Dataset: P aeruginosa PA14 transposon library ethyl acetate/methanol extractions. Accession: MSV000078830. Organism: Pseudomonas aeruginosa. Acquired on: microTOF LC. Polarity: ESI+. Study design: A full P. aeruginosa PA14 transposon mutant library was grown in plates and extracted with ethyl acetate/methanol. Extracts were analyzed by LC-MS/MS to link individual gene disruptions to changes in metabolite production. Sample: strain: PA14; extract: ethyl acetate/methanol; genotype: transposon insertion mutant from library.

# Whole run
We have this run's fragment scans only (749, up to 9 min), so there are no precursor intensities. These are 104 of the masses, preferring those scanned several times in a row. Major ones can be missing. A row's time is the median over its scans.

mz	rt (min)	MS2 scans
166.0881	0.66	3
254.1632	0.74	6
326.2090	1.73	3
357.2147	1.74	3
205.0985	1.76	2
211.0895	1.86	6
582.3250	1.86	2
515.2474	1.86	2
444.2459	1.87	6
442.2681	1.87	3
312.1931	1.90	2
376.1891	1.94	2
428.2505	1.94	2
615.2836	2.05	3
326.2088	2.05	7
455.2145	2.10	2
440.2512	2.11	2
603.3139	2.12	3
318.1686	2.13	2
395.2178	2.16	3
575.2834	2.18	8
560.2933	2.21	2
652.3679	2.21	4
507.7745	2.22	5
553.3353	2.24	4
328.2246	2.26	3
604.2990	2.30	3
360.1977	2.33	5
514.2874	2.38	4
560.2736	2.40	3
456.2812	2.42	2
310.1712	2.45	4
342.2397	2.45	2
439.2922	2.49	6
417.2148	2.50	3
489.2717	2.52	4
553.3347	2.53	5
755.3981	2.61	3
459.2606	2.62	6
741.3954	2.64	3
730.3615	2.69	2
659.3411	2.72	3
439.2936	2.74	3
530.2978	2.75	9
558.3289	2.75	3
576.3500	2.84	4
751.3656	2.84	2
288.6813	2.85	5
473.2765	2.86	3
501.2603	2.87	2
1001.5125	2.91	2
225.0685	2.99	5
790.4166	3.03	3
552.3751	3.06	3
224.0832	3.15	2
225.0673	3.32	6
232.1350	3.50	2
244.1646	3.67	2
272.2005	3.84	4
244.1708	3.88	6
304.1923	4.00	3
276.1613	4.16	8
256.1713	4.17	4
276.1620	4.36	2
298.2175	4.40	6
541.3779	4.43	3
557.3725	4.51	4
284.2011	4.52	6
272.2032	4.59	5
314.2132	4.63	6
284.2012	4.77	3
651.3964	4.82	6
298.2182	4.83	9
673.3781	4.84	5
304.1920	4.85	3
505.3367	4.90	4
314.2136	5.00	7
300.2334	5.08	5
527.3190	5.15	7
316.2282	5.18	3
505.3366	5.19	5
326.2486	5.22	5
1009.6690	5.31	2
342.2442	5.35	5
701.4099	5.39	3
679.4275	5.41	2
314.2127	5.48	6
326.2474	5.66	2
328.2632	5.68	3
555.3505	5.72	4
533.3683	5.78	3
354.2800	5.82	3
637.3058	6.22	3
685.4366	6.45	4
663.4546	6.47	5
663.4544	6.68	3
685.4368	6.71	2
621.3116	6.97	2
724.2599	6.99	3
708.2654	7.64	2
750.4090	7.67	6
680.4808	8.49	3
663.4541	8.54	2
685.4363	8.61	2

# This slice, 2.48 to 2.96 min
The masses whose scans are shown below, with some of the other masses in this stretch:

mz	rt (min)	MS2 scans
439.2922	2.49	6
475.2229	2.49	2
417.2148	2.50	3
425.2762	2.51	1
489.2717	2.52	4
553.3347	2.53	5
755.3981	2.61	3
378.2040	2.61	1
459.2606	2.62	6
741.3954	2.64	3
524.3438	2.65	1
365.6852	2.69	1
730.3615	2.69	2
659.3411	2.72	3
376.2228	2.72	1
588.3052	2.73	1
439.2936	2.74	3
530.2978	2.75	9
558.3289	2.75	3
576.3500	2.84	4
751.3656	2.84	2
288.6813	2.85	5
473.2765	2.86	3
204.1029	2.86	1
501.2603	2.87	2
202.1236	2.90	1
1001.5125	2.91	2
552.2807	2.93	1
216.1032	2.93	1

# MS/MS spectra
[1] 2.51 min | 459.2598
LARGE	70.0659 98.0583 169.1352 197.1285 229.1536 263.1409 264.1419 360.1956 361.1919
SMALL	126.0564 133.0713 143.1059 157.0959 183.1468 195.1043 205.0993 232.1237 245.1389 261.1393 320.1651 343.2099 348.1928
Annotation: C24H35N4O5+; most likely C24H34N4O5 as [M+H]+. No structure assigned.
Peaks: 361.1919 = C23H25N2O2+ | 229.1536 = C11H21N2O3+ | 197.1285 = C10H17N2O2+ | 169.1352 = C9H17N2O+ | 157.0959 = C7H13N2O2+ | 143.1059 = C8H15O2+ | 126.0564 = C6H8NO2+ | 70.0659 = C4H8N+
Candidates for C24H34N4O5 [M+H]+, with the chance of each: CC(C)C(N)C(=O)N1CCCC1C(=O)N1CCCC1C(=O)NC(Cc1ccccc1)C(=O)O (in silico) 0.11 | CC(C)C(NC(=O)C1CCCN1)C(=O)N1CCCC1C(=O)NC(Cc1ccccc1)C(=O)O (in silico) 0.04 | CC(C)C(N)C(=O)N1CCCC1C(=O)NC(Cc1ccccc1)C(=O)N1CCCC1C(=O)O (in silico) 0.03 | other 0.82

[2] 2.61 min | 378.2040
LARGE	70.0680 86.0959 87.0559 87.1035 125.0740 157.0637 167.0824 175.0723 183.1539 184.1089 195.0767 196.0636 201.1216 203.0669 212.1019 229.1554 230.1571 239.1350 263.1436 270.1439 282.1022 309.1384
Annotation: Likely magnesium adduct ion: MgC18H30N2O5+.

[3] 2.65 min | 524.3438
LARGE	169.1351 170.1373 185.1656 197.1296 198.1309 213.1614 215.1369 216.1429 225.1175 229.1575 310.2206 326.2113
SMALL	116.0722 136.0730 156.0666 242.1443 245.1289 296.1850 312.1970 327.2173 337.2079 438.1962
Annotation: C26H46N5O6+; most likely C26H45N5O6 as [M+H]+. No structure assigned. This scan alone may not settle the call.
Peaks: 337.2079 = C13H29N4O6+ | 327.2173 = C18H31O5+ | 245.1289 = C14H17N2O2+ | 242.1443 = C6H20N5O5+ | 229.1575 = C16H21O+ | 225.1175 = C6H17N4O5+ | 216.1429 = C8H18N5O2+ | 197.1296 = C10H17N2O2+ | 185.1656 = C10H21N2O+ | 169.1351 = C9H17N2O+ | 156.0666 = C7H10NO3+ | 116.0722 = C5H10NO2+
Candidates for C26H45N5O6 [M+H]+, with the chance of each: CC(C)CC(NC(=O)C(N)C(C)C)C(=O)N1CCCC1C(=O)NC(C(=O)N1CCCC1C(=O)O)C(C)C 0.48 | CCC(C)C(NC(=O)C(N)C(C)C)C(=O)N1CCCC1C(=O)NC(C(=O)N1CCCC1C(=O)O)C(C)C (in silico) 0.03 | other 0.49

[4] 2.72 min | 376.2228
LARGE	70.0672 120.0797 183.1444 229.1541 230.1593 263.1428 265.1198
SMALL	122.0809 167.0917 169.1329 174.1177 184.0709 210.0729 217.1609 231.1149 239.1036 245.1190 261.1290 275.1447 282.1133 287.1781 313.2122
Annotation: Ion formula probably C20H30N3O4+.
Peaks: 287.1781 = C17H23N2O2+ loss of C3H7NO2 | 263.1428 = C19H19O+ | 261.1290 = C19H17O+ | 245.1190 = C15H17O3+ | 239.1036 = C11H15N2O4+ | 229.1541 = C11H21N2O3+ | 217.1609 = C15H21O+ | 184.0709 = C7H10N3O3+ | 169.1329 = C9H17N2O+ | 122.0809 = C4H12NO3+ | 120.0797 = C8H10N+
Candidates for C20H29N3O4 [M+H]+, with the chance of each: Phe-Pro-Ile, CCC(C)C(NC(=O)C1CCCN1C(=O)C(N)Cc1ccccc1)C(=O)O 0.38 | CC(C)C(NC(=O)C1CCN(C(=O)C(N)Cc2ccccc2)CC1)C(=O)O 0.08 | other 0.54

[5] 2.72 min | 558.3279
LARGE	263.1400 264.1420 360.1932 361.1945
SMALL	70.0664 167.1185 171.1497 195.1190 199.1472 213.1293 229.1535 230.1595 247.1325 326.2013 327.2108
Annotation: Likely CC(C)C(N)C(=O)NC(C(=O)N1CCCC1C(=O)N1CCCC1C(=O)NC(Cc1ccccc1)C(=O)O)C(C)C or a close isomer (C29H43N5O6, [M+H]+).
Peaks: 360.1932 = C19H26N3O4+ | 230.1595 = C9H20N5O2+ | 229.1535 = C11H21N2O3+ | 199.1472 = C15H19+ | 195.1190 = C15H15+ | 171.1497 = C9H19N2O+ | 70.0664 = C4H8N+

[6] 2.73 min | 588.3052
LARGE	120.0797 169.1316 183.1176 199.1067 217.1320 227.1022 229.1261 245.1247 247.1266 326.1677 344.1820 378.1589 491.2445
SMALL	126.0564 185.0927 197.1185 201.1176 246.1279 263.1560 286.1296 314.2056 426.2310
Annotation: Ion formula probably C29H42N5O8+.
Peaks: 263.1560 = C18H19N2+ | 247.1266 = C10H19N2O5+ | 245.1247 = C9H17N4O4+ | 227.1022 = C10H15N2O4+ | 199.1067 = C9H15N2O3+ | 197.1185 = C11H17O3+ | 185.0927 = C8H13N2O3+ | 183.1176 = C14H15+ | 126.0564 = C6H8NO2+ | 120.0797 = C8H10N+
Candidates for C29H41N5O8 [M+H]+, with the chance of each: CC(C)C(NC(=O)C(CCC(=O)O)NC(=O)C1CCCN1C(=O)C1CCCN1C(=O)C(N)Cc1ccccc1)C(=O)O (in silico) 0.20 | other 0.80

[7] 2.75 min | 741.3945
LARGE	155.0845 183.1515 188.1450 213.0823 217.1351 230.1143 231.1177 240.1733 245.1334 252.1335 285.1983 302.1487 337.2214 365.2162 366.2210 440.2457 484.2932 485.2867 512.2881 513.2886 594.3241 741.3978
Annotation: [M+H]+ of C36H52N8O9; a weak lead is CCC(C)C(NC(=O)C1CCCN1C(=O)CNC(=O)C1CCCN1C(=O)C(N)Cc1ccccc1)C(=O)N1CCCC1C(=O)NC(CC(N)=O)C(=O)O or something close to it.
Peaks: 741.3978 = precursor | 252.1335 = C12H18N3O3+ | 217.1351 = C13H17N2O+ | 188.1450 = C13H18N+ | 155.0845 = C12H11+

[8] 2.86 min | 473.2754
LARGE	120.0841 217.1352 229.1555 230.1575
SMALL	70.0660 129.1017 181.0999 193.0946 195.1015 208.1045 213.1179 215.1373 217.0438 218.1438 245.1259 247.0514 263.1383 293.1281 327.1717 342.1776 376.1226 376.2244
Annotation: C25H37N4O5+; most likely C25H36N4O5 as [M+H]+. No structure assigned. This scan alone may not settle the call.
Peaks: 376.2244 = C20H30N3O4+ loss of C5H7NO | 342.1776 = C19H24N3O3+ | 263.1383 = C14H19N2O3+ | 229.1555 = C11H21N2O3+ | 217.1352 = C13H17N2O+ | 215.1373 = C10H19N2O3+ | 213.1179 = C5H17N4O5+ | 195.1015 = C11H15O3+ | 181.0999 = C14H13+ | 129.1017 = C6H13N2O+ | 70.0660 = C4H8N+
Candidates for C25H36N4O5 [M+H]+, with the chance of each: CCC(C)C(NC(=O)C1CCCN1C(=O)C(Cc1ccccc1)NC(=O)C1CCCN1)C(=O)O (in silico) 0.15 | CC(C)CC(NC(=O)C1CCCN1C(=O)C(Cc1ccccc1)NC(=O)C1CCCN1)C(=O)O (in silico) 0.03 | other 0.82

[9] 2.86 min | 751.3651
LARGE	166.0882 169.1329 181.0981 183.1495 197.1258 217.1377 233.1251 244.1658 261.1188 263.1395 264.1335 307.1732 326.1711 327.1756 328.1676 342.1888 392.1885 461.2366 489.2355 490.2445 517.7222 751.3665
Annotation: [M+H]+ of C38H50N6O10; a weak lead is CC(C)C(NC(=O)C1CCCN1C(=O)C(N)Cc1ccc(O)cc1)C(=O)NC(CCC(=O)O)C(=O)N1CCCC1C(=O)NC(Cc1ccccc1)C(=O)O or something close to it. This scan alone may not settle the call.
Peaks: 751.3665 = precursor | 264.1335 = C13H18N3O3+ | 263.1395 = C14H19N2O3+ | 261.1188 = C9H17N4O5+ | 244.1658 = C11H22N3O3+ | 233.1251 = C8H17N4O4+ | 197.1258 = C5H17N4O4+ | 183.1495 = C10H19N2O+ | 181.0981 = C9H13N2O2+ | 169.1329 = C9H17N2O+

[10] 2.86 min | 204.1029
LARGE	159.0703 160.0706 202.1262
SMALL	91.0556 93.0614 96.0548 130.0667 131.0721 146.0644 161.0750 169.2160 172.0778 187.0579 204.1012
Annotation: Ion formula probably C12H14NO2+. This scan alone may not settle the call. Much of the strong signal is not assigned to this ion.

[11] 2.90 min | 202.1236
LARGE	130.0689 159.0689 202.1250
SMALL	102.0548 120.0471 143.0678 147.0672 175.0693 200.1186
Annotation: Tentatively 2-butyl-1H-quinolin-4-one, CCCCc1cc(=O)c2ccccc2[nH]1 (C13H15NO, [M+H]+). This scan alone may not settle the call.
Candidates for C13H15NO [M+H]+, with the chance of each: 2-butyl-1H-quinolin-4-one, CCCCc1cc(=O)c2ccccc2[nH]1 0.69 | 2-(2-methylpropyl)-1H-quinolin-4-one, CC(C)Cc1cc(=O)c2ccccc2[nH]1 0.03 | other 0.28

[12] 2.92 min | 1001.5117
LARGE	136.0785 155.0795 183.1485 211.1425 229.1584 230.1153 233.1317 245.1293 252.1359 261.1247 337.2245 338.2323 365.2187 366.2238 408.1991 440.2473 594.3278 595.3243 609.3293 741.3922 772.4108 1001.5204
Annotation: [M+H]+ of C50H68N10O12; a weak lead is CCC(C)C(NC(=O)C1CCCN1C(=O)CNC(=O)C1CCCN1C(=O)C(Cc1ccccc1)NC(=O)C1CCCN1C(=O)C(N)Cc1ccc(O)cc1)C(=O)N1CCCC1C(=O)NC(CC(N)=O)C(=O)O or something close to it. Likely class: Carboxylic acids and derivatives.
Peaks: 1001.5204 = precursor | 233.1317 = C18H17+ | 229.1584 = C16H21O+ | 183.1485 = C10H19N2O+
Candidates for C50H68N10O12 [M+H]+, with the chance of each: CCC(C)C(NC(=O)C1CCCN1C(=O)CNC(=O)C1CCCN1C(=O)C(Cc1ccccc1)NC(=O)C1CCCN1C(=O)C(N)Cc1ccc(O)cc1)C(=O)N1CCCC1C(=O)NC(CC(N)=O)C(=O)O 0.38 | other 0.62

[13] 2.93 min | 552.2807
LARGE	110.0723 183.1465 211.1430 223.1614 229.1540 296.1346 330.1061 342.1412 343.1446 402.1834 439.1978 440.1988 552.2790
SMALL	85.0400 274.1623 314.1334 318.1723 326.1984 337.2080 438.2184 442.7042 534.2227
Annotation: C27H39N5NaO6+; most likely C27H39N5O6 as [M+Na]+. No structure assigned. This ion alone may not settle the call.
Peaks: 552.2790 = precursor | 183.1465 = C8H20N2NaO+ | 110.0723 = C5H8N3+ | 85.0400 = C3H5N2O+

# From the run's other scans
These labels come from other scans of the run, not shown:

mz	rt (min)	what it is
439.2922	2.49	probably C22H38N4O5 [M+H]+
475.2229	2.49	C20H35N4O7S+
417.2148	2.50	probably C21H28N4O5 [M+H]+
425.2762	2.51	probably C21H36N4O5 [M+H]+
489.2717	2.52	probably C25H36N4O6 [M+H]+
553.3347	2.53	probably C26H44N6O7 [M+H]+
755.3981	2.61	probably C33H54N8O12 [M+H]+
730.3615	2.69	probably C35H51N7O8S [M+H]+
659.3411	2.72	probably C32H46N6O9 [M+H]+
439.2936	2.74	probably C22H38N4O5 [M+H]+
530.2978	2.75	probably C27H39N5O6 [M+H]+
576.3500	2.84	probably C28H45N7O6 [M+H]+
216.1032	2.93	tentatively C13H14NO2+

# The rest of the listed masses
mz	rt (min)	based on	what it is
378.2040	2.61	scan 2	probably a magnesium adduct ion
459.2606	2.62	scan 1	probably C24H34N4O5 [M+H]+
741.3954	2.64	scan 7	tentatively CCC(C)C(NC(=O)C1CCCN1C(=O)CNC(=O)C1CCCN1C(=O)C(N)Cc1ccccc1)C(=O)N1CCCC1C(=O)NC(CC(N)=O)C(=O)O or an isomer, C36H52N8O9 [M+H]+
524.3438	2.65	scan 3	probably C26H45N5O6 [M+H]+
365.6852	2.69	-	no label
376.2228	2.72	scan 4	tentatively C20H30N3O4+
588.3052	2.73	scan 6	tentatively C29H42N5O8+
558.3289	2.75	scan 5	likely CC(C)C(N)C(=O)NC(C(=O)N1CCCC1C(=O)N1CCCC1C(=O)NC(Cc1ccccc1)C(=O)O)C(C)C or an isomer, C29H43N5O6 [M+H]+
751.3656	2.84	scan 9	tentatively CC(C)C(NC(=O)C1CCCN1C(=O)C(N)Cc1ccc(O)cc1)C(=O)NC(CCC(=O)O)C(=O)N1CCCC1C(=O)NC(Cc1ccccc1)C(=O)O or an isomer, C38H50N6O10 [M+H]+
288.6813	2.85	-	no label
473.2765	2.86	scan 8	probably C25H36N4O5 [M+H]+
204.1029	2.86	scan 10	tentatively C12H14NO2+ (the spectrum may be mixed)
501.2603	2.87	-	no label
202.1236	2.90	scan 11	tentatively 2-butyl-1H-quinolin-4-one, C13H15NO [M+H]+
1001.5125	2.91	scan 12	tentatively CCC(C)C(NC(=O)C1CCCN1C(=O)CNC(=O)C1CCCN1C(=O)C(Cc1ccccc1)NC(=O)C1CCCN1C(=O)C(N)Cc1ccc(O)cc1)C(=O)N1CCCC1C(=O)NC(CC(N)=O)C(=O)O or an isomer, C50H68N10O12 [M+H]+
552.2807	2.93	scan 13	probably C27H39N5O6 [M+Na]+